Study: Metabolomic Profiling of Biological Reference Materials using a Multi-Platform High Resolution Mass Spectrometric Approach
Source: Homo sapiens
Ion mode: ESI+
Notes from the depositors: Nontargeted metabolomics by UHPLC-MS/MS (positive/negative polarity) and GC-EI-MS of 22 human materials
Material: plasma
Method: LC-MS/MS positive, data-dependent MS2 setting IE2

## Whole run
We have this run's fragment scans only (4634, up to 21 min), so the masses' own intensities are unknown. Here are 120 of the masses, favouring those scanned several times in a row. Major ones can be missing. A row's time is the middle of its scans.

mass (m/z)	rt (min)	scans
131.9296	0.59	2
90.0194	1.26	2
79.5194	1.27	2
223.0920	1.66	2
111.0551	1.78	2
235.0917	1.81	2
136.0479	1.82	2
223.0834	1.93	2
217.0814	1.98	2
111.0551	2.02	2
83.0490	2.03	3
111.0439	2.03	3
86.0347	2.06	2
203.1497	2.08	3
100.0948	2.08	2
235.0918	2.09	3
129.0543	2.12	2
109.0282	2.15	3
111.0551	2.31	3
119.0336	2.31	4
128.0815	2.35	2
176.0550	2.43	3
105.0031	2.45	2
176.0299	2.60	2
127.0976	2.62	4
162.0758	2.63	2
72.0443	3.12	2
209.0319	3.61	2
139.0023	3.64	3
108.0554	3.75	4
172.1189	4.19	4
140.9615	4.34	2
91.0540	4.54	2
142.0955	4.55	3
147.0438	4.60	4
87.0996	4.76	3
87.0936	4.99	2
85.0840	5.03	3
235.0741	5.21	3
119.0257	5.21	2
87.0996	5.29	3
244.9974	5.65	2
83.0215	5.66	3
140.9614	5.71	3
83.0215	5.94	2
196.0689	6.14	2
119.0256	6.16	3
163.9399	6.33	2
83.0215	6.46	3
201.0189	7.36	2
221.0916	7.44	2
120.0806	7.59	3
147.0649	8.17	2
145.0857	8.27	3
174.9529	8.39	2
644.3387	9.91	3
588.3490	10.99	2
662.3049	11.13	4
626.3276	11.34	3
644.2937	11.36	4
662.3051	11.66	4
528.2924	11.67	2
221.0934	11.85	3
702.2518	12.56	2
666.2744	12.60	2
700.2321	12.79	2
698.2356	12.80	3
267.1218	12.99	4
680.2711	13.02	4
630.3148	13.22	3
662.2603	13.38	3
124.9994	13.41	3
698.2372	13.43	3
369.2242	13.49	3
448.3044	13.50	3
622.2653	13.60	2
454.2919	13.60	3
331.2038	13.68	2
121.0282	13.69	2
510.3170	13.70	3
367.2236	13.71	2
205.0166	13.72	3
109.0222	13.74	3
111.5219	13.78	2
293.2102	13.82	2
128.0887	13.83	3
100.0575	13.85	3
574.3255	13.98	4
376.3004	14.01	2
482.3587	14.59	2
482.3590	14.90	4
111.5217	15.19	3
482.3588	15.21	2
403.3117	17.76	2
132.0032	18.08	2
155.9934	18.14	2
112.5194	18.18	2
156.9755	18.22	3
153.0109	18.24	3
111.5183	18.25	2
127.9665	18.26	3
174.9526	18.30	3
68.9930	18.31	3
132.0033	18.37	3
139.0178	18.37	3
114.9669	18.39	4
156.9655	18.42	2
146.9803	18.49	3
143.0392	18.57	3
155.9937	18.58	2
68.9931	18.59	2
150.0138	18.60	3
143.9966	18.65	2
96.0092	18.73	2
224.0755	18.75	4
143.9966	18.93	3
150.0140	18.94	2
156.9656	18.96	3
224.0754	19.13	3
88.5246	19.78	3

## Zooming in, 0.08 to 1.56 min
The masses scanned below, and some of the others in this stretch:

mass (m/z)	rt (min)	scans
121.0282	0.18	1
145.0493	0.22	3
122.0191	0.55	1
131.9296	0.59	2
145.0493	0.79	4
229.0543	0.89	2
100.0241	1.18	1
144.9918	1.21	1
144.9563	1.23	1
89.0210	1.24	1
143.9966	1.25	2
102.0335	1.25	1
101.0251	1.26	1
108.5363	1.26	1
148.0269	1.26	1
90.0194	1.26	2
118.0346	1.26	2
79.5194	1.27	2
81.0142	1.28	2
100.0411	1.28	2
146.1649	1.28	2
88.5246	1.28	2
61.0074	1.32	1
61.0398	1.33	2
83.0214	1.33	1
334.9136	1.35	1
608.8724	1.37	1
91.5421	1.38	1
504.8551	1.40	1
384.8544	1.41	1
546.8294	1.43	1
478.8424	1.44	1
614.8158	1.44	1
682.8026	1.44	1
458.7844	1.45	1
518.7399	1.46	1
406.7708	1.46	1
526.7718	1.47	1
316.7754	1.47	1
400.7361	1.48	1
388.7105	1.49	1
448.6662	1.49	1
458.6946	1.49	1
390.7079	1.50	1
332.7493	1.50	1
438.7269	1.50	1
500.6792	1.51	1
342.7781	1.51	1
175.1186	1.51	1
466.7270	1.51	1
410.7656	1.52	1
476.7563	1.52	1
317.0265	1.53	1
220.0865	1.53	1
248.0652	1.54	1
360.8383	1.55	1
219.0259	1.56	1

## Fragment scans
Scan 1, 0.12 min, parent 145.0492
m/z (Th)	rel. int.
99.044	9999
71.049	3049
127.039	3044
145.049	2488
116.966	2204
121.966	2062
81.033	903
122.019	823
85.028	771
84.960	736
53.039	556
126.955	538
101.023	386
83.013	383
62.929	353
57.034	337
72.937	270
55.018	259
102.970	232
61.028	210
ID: Assigned product ions: 99.044 C5H7O2+, 71.049 C4H7O+. Ion formula C6H9O4+; adduct and structure open. (p = 1.00)

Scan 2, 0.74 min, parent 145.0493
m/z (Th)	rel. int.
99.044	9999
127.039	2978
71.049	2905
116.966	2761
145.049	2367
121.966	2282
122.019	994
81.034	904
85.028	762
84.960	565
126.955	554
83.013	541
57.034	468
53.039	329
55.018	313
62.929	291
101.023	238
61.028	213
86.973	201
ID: Fragments: 127.039 C6H7O3+, 99.044 C5H7O2+, 71.049 C4H7O+. Ion formula C6H9O4+; adduct and structure open. (p = 1.00)

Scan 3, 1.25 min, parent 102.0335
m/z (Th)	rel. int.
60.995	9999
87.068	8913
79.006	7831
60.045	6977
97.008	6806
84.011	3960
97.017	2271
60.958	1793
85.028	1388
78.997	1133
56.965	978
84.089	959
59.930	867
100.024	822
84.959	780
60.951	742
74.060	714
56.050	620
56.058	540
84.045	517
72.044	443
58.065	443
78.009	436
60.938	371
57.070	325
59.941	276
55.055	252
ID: Unknown.

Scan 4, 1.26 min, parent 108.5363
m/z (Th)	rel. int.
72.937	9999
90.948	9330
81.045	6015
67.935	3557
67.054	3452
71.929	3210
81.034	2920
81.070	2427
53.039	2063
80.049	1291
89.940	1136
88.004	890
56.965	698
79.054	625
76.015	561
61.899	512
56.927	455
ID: No confident match or formula.

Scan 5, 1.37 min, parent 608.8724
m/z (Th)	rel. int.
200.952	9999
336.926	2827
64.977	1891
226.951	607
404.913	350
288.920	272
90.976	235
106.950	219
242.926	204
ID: Reads as inorganic or metal-containing ion. (p = 0.80)

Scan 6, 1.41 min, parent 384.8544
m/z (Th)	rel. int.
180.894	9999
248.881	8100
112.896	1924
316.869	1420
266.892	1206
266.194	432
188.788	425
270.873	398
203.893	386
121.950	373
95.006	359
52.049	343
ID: Reads as inorganic or metal-containing ion. (p = 0.80)

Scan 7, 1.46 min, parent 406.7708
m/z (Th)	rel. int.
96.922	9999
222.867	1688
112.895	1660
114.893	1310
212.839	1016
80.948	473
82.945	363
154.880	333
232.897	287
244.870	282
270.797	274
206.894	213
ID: Reads as inorganic or metal-containing ion. (p = 0.80)

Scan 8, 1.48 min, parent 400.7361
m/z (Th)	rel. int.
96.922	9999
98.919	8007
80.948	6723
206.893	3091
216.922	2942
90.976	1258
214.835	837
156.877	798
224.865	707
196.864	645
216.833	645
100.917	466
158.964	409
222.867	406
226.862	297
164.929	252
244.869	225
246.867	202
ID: Reads as inorganic or metal-containing ion. (p = 0.65)

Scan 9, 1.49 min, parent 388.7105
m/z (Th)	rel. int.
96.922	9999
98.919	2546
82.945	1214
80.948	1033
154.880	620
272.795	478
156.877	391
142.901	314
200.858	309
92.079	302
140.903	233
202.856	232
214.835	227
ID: Reads as inorganic or metal-containing ion. (p = 0.80)

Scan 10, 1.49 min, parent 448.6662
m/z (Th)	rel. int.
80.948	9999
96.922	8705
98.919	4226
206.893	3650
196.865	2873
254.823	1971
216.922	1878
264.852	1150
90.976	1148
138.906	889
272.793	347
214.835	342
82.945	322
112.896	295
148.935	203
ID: Reads as inorganic or metal-containing ion. (p = 0.65)

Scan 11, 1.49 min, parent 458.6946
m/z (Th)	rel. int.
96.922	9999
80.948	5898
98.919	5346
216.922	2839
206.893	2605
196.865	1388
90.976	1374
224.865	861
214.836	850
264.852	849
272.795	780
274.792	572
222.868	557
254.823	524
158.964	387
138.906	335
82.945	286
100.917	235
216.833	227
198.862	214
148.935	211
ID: Reads as inorganic or metal-containing ion. (p = 0.80)

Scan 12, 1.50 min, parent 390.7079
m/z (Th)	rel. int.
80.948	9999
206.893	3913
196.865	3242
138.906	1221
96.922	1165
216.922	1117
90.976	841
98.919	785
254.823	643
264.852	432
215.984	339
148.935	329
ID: Reads as inorganic or metal-containing ion. (p = 0.65)

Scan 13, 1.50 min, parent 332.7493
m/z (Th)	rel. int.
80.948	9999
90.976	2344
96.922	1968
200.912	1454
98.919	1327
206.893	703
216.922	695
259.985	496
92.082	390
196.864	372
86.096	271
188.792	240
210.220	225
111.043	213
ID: Reads as inorganic or metal-containing ion. (p = 0.65)

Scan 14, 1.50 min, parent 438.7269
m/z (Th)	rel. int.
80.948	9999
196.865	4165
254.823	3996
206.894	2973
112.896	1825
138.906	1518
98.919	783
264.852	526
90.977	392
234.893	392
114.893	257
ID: Reads as inorganic or metal-containing ion. (p = 0.80)

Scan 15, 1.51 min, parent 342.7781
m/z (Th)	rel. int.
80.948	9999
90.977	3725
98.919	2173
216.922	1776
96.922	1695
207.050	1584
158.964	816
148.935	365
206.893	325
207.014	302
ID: Reads as inorganic or metal-containing ion. (p = 0.65)

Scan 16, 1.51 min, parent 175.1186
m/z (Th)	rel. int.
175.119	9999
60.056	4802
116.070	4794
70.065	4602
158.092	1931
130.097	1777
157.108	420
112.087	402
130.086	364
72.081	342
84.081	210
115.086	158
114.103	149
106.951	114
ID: Losses: H3N (ammonia) to 158.092. Putatively Arginine (C6H14N4O2, [M+H]+): N=C(N)NCCCC(N)C(=O)O No standard was run, so an isomer is possible.

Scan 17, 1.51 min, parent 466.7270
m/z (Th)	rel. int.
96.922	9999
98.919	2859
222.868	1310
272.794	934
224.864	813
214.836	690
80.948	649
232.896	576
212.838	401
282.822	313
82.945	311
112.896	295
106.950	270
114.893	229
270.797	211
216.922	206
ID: Reads as inorganic or metal-containing ion. (p = 0.65)

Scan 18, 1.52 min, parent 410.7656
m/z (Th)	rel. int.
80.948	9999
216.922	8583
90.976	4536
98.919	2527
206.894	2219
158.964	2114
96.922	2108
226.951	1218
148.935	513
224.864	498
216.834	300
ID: Reads as inorganic or metal-containing ion. (p = 0.65)

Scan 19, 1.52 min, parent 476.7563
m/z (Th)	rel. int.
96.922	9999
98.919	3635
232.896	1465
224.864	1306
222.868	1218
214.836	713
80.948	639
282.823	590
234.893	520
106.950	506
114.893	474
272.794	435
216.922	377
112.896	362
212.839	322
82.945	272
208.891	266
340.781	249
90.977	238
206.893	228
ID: Reads as inorganic or metal-containing ion. (p = 0.80)

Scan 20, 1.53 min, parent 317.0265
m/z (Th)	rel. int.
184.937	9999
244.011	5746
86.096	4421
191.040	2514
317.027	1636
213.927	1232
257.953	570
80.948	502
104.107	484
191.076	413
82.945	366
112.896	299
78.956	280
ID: Tentative composition C7H16KN2NaO6P+. This ion alone may not settle the call. (p = 0.64)

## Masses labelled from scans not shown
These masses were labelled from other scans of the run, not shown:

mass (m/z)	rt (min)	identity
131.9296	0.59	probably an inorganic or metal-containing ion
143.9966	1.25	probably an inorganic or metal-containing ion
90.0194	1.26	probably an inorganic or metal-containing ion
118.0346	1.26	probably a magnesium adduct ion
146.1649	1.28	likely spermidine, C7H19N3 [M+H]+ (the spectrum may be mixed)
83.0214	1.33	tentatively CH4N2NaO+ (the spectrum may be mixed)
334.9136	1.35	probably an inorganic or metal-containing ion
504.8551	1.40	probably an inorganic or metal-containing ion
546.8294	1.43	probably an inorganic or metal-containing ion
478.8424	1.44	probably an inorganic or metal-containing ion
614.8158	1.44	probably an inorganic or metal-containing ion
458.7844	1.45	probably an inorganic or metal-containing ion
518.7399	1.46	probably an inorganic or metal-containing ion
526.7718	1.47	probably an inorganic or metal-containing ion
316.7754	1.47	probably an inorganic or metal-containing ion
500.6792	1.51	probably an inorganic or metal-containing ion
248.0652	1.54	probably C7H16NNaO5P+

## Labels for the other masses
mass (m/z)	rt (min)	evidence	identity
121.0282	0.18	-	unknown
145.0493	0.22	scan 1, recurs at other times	C6H9O4+ (perhaps background, or a peak's tail)
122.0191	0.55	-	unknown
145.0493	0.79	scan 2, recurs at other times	C6H9O4+ (perhaps background, or a peak's tail)
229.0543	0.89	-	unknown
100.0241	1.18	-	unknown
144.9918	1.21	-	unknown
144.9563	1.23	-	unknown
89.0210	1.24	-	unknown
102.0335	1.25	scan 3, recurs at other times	unknown (perhaps background, or a peak's tail)
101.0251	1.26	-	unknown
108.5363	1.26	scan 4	unknown
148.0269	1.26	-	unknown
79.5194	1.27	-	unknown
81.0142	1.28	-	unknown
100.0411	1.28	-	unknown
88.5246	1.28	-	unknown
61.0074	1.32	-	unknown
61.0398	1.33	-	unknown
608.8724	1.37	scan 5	probably an inorganic or metal-containing ion
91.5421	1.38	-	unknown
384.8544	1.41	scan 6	probably an inorganic or metal-containing ion
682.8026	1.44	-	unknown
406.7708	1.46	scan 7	probably an inorganic or metal-containing ion
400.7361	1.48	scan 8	probably an inorganic or metal-containing ion
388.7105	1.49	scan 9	probably an inorganic or metal-containing ion
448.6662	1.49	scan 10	probably an inorganic or metal-containing ion
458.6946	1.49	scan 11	probably an inorganic or metal-containing ion
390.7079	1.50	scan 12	probably an inorganic or metal-containing ion
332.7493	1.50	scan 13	probably an inorganic or metal-containing ion
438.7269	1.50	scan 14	probably an inorganic or metal-containing ion
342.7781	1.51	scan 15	probably an inorganic or metal-containing ion
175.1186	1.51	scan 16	putatively Arginine, C6H14N4O2 [M+H]+
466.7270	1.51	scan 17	probably an inorganic or metal-containing ion
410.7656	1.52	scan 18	probably an inorganic or metal-containing ion
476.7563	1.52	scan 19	probably an inorganic or metal-containing ion
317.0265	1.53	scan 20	tentatively C7H16KN2NaO6P+
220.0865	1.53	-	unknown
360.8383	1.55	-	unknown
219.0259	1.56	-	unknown